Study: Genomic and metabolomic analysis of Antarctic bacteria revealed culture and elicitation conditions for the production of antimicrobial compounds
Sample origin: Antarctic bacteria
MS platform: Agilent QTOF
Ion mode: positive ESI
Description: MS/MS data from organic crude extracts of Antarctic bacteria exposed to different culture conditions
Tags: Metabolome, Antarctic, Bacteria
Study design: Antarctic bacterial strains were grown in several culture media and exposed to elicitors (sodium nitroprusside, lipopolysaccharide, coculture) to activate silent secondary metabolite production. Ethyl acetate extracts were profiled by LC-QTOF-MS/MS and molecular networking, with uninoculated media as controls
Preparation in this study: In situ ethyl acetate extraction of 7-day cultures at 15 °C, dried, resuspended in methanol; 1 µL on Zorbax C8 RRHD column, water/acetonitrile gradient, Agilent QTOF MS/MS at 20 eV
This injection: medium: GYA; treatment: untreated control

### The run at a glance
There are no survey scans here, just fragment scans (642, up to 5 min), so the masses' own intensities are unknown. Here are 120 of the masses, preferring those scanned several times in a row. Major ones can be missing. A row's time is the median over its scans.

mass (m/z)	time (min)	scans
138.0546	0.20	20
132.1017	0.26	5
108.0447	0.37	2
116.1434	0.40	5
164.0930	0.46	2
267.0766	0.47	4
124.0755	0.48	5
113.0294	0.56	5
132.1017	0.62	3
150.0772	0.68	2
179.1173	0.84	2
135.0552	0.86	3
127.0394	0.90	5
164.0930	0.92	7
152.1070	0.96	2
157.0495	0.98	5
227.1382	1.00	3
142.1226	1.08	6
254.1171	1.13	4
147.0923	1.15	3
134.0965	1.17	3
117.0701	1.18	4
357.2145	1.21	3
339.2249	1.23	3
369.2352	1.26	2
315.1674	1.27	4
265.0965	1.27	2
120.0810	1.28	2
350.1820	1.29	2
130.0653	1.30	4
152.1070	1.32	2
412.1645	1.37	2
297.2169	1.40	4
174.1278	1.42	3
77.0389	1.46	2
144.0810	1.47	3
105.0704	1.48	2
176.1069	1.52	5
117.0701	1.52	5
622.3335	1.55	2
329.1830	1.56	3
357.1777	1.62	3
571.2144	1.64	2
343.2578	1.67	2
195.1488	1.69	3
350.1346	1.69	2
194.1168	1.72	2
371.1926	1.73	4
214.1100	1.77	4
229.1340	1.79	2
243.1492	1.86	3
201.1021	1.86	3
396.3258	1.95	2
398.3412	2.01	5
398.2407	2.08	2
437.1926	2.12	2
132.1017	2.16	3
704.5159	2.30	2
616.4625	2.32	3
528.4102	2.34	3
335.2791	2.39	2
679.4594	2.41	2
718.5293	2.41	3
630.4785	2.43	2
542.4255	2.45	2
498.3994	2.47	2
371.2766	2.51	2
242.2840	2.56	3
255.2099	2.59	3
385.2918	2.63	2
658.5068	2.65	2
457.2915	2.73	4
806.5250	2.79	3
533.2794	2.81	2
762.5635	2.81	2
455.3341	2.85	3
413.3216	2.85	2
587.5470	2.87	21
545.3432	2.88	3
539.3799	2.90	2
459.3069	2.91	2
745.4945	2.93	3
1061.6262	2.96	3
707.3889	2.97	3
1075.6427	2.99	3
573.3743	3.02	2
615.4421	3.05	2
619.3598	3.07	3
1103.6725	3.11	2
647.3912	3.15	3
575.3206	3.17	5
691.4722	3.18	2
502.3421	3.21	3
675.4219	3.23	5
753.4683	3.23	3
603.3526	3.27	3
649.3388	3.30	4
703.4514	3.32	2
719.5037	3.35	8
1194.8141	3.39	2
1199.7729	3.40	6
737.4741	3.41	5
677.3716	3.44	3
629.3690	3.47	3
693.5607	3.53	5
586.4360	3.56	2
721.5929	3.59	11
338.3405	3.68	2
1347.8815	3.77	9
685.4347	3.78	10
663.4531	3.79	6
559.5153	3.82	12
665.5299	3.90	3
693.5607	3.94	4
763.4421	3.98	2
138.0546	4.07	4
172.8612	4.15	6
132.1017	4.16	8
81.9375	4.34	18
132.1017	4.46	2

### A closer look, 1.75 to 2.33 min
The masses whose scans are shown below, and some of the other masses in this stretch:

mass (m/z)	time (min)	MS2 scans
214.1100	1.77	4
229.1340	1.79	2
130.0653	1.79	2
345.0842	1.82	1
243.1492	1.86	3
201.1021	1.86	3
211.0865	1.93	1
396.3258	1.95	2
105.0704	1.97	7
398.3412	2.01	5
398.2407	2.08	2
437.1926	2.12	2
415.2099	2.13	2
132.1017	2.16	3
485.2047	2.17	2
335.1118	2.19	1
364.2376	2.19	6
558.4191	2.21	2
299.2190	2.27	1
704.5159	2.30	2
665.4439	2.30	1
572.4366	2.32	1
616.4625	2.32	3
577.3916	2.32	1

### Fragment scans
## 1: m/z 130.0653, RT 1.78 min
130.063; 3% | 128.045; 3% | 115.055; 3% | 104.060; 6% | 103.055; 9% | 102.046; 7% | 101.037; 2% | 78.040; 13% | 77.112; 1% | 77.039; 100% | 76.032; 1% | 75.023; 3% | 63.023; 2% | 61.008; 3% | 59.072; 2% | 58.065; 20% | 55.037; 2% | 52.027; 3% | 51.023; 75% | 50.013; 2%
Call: The ion is C9H8N+.
Fragment ions:
- 51.023 C4H3+
- 77.039 C6H5+
- 103.055 C8H7+
- 130.063 precursor

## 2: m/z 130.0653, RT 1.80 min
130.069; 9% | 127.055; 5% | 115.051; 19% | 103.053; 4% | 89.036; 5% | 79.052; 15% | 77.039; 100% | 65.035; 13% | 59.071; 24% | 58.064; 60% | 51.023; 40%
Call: The ion is C9H8N+.
Fragment ions:
- 51.023 C4H3+
- 77.039 C6H5+
- 103.053 C8H7+

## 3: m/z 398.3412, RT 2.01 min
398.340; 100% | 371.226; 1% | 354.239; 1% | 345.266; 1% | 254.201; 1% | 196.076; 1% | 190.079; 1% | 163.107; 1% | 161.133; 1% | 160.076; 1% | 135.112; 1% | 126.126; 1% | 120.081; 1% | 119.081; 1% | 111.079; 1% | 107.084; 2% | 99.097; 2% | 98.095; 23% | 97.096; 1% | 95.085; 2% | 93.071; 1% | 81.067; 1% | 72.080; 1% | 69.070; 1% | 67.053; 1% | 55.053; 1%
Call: Ion C27H44NO+, likely [M+H]+ of C27H43NO; structure open.
Fragment ions:
- 69.070 C5H9+
- 95.085 C7H11+
- 98.095 C6H12N+
- 107.084 C8H11+
- 111.079 C7H11O+
- 120.081 C8H10N+
- 126.126 C8H16N+
- 161.133 C12H17+
- 398.340 precursor
Chance of each structure for C27H43NO [M+H]+:
- 0.25 CC1CCC2C(C)C3C(CC4C5CCC6=CC(O)CCC6(C)C5CCC43C)N2C1
- 0.75 none of these

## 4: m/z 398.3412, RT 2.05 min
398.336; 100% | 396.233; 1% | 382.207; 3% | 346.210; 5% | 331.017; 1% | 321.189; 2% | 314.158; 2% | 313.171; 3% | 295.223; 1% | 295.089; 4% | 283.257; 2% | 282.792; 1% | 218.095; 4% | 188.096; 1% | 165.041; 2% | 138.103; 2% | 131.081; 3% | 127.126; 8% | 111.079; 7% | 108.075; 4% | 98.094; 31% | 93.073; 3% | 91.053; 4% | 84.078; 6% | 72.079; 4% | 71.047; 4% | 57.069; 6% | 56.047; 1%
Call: Best ion formula, uncertain: C27H44NO+.

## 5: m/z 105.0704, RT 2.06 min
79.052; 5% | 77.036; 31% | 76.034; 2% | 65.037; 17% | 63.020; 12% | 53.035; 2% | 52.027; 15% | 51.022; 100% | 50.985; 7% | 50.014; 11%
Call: The ion is C8H9+. A better scan would help confirm this.
Fragment ions:
- 51.022 C4H3+
- 65.037 C5H5+

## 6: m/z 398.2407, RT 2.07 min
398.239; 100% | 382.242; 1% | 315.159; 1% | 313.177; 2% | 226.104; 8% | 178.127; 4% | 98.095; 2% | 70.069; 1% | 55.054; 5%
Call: The ion is C21H33N3NaO3+. This ion alone may not settle the call.

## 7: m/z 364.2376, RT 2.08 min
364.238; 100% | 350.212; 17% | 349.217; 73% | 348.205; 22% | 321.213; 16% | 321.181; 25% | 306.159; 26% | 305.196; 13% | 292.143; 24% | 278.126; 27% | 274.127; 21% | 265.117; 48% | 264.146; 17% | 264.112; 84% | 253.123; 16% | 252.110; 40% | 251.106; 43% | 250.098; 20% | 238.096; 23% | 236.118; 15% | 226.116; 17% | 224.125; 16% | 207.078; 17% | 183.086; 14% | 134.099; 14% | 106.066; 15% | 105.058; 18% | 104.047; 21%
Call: Ion C23H30N3O+, likely [M+H]+ of C23H29N3O; structure open.
Fragment ions:
- 106.066 C7H8N+
- 236.118 C15H14N3+
- 238.096 C14H12N3O+
- 250.098 C15H12N3O+
- 264.112 C16H14N3O+
- 264.146 C17H18N3+
- 278.126 C17H16N3O+
- 292.143 C18H18N3O+
- 306.159 C19H20N3O+
- 348.205 C22H26N3O+
- 364.238 precursor

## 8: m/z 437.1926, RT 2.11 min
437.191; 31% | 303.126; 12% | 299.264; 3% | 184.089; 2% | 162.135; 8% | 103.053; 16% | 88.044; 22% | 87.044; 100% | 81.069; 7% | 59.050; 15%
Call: Best ion formula, uncertain: C24H30NaO6+. This ion alone may not settle the call.
Fragment ions:
- 59.050 C3H7O+
- 81.069 C6H9+
- 87.044 C4H7O2+
- 437.191 precursor

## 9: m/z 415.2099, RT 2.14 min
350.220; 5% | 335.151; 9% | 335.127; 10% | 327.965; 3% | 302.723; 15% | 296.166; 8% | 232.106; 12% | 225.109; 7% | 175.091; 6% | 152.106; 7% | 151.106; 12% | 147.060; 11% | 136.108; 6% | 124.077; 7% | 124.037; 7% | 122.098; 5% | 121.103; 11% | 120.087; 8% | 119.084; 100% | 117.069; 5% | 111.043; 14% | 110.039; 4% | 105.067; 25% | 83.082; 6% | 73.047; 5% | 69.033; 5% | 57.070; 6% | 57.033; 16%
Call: Ion C24H31O6+, likely [M+H]+ of C24H30O6; structure open.
Fragment ions:
- 57.033 C3H5O+
- 57.070 C4H9+
- 69.033 C4H5O+
- 111.043 C6H7O2+
- 117.069 C9H9+
- 119.084 C9H11+
- 335.127 C21H19O4+
- 335.151 C18H23O6+

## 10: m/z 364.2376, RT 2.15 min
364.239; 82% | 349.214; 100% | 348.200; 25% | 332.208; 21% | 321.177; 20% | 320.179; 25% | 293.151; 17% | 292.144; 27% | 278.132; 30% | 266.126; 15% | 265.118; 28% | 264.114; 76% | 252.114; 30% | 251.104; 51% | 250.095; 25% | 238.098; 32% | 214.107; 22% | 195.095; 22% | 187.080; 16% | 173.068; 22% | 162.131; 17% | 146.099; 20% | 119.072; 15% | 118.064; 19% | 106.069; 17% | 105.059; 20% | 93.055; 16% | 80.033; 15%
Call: Best ion formula, uncertain: C23H30N3O+. A better scan would help confirm this.
Fragment ions:
- 118.064 C8H8N+
- 238.098 C14H12N3O+
- 250.095 C15H12N3O+
- 252.114 C15H14N3O+
- 264.114 C16H14N3O+
- 266.126 C16H16N3O+
- 292.144 C18H18N3O+
- 332.208 C22H26N3+
- 364.239 precursor
Chance of each structure for C23H29N3O [M+H]+:
- 0.15 COC1=CC2=NC1=Cc1ccc([nH]1)CCCCCCCCCc1ccc2[nH]1
- 0.85 none of these

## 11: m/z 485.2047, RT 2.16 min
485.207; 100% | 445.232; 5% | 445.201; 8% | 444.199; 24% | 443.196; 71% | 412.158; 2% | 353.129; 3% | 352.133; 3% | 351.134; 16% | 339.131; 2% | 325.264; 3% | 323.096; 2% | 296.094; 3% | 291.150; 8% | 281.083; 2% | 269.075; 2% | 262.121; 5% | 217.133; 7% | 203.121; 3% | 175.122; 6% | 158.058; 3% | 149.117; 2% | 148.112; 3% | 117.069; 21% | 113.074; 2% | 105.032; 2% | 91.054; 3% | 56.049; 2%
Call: Best ion formula, uncertain: C29H29N2O5+.
Fragment ions:
- 91.054 C7H7+
- 117.069 C9H9+
- 175.122 C11H15N2+
- 217.133 C13H17N2O+
- 262.121 C18H16NO+
- 291.150 C19H19N2O+
- 352.133 C24H18NO2+
- 443.196 C27H27N2O4+
- 485.207 precursor
Chance of each structure for C29H28N2O5 [M+H]+:
- 0.38 Chrysosporazine C, COc1cc(C2c3ccccc3C(=O)N3CC(Cc4ccccc4)N(C(C)=O)CC23)cc2c1OCO2
- 0.10 COc1cc(-c2cccc3c2CC2CN(C(C)=O)C(Cc4ccccc4)CN2C3=O)cc2c1OCO2
- 0.03 Helvamide, COc1cc(C=C2CN(C(C)=O)C(Cc3ccccc3)CN2C(=O)c2ccccc2)cc2c1OCO2
- 0.49 none of these

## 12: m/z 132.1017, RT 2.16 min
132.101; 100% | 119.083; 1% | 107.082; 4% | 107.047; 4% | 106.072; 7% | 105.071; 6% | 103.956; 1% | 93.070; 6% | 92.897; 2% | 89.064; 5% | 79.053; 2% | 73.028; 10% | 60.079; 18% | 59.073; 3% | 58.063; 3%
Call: The ion is C6H14NO2+.

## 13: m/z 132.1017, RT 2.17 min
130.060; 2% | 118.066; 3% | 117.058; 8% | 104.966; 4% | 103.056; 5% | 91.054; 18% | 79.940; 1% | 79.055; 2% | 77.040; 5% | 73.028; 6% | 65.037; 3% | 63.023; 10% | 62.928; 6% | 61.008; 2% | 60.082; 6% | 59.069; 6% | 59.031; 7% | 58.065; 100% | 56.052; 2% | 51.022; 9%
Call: The ion is C6H14NO2+. A better scan would help confirm this.
Fragment ions:
- 51.022 C4H3+
- 58.065 C3H8N+
- 63.023 C5H3+
- 73.028 C3H5O2+
Chance of each structure:
- 0.17 (2-hydroxy-3-oxopropyl)-trimethylazanium, C[N+](C)(C)CC(O)C=O as [M]+
- 0.13 Beta-alanine betaine, C[N+](C)(C)CCC(=O)[O-] as [M+H]+
- 0.70 none of these

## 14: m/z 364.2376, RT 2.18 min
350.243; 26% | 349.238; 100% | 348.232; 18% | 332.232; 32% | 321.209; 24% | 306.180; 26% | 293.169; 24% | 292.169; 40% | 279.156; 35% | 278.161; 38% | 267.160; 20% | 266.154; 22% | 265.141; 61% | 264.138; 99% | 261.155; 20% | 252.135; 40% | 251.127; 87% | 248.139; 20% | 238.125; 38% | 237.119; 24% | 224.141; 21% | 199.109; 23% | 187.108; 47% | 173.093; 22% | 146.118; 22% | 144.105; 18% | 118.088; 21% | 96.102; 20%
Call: Best ion formula, uncertain: C23H30N3O+. A better scan would help confirm this.

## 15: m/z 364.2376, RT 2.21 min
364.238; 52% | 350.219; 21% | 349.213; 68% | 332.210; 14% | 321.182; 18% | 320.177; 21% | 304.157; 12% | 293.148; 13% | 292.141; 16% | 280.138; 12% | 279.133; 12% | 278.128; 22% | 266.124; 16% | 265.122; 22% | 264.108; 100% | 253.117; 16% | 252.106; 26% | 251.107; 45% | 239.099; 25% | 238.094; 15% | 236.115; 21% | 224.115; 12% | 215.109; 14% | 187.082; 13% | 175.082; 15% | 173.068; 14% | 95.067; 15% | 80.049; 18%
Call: Best ion formula, uncertain: C23H30N3O+. A better scan would help confirm this.

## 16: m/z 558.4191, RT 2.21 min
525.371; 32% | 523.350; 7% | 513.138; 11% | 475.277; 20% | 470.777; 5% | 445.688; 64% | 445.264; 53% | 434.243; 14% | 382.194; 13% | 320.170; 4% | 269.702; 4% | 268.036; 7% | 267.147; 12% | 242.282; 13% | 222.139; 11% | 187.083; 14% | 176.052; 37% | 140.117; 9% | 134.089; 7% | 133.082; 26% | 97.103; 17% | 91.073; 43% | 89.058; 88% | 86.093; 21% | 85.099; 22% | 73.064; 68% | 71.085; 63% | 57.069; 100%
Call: Ion C27H60NO10+, likely [M+NH4]+ of C27H56O10; structure open. Much of the strong signal is not assigned to this ion.

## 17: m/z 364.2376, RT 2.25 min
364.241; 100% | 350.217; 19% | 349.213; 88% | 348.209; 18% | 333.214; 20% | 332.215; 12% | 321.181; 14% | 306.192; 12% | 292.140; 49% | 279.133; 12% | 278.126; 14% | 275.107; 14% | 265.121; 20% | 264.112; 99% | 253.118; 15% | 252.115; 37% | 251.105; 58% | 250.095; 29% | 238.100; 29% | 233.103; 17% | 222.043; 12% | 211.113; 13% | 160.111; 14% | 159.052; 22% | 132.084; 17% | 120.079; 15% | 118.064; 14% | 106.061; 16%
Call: Best ion formula, uncertain: C23H30N3O+. A better scan would help confirm this.
Fragment ions:
- 118.064 C8H8N+
- 120.079 C8H10N+
- 160.111 C11H14N+
- 211.113 C15H15O+
- 250.095 C15H12N3O+
- 252.115 C15H14N3O+
- 264.112 C16H14N3O+
- 278.126 C17H16N3O+
- 348.209 C22H26N3O+
- 364.241 precursor
Chance of each structure for C23H29N3O [M+H]+:
- 0.15 COC1=CC2=NC1=Cc1ccc([nH]1)CCCCCCCCCc1ccc2[nH]1
- 0.85 none of these

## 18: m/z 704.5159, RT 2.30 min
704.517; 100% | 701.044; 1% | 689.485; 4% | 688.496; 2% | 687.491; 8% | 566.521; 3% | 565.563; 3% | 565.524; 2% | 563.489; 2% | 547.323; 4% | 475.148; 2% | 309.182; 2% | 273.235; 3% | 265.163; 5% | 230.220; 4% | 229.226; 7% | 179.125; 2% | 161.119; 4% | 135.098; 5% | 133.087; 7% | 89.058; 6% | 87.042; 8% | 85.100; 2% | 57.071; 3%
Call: The ion is C38H75NO8P+. A better scan would help confirm this.

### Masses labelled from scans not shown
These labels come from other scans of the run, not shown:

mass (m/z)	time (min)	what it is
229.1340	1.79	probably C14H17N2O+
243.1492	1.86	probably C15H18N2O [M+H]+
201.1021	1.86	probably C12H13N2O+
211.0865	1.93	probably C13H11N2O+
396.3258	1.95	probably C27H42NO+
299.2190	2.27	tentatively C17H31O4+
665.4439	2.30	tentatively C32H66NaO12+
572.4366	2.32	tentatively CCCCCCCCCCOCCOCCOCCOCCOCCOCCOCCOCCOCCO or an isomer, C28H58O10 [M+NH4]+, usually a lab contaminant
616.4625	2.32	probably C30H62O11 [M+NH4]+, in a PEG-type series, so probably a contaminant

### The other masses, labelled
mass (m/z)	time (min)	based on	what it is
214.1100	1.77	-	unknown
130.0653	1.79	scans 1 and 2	C9H8N+
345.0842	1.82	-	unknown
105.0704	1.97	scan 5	probably C8H9+
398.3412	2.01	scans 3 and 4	probably C27H43NO [M+H]+
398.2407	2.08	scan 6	probably C21H33N3NaO3+
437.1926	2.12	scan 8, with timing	probably [M+Na]+ of the molecule that gives 415.2099 (C24H30O6)
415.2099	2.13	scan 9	probably C24H30O6 [M+H]+
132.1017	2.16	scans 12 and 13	probably C6H14NO2+
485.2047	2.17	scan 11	tentatively C29H29N2O5+
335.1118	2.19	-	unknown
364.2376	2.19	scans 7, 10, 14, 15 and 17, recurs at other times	probably C23H29N3O [M+H]+ (perhaps background, or a peak's tail)
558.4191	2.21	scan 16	probably C27H56O10 [M+NH4]+ (the spectrum may be mixed)
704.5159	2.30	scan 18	probably C38H75NO8P+
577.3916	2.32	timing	probably [M+Na]+ of the molecule that gives 572.4366 (tentatively CCCCCCCCCCOCCOCCOCCOCCOCCOCCOCCOCCOCCO or an isomer), usually a lab contaminant

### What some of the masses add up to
- At 2.13 min, 2 masses probably come from one molecule, C24H30O6: 415.2099 [M+H]+ and 437.1926 [M+Na]+.
- At 2.32 min, 2 masses probably come from one molecule, tentatively CCCCCCCCCCOCCOCCOCCOCCOCCOCCOCCOCCOCCO or an isomer (C28H58O10), usually a lab contaminant: 572.4366 [M+NH4]+ and 577.3916 [M+Na]+.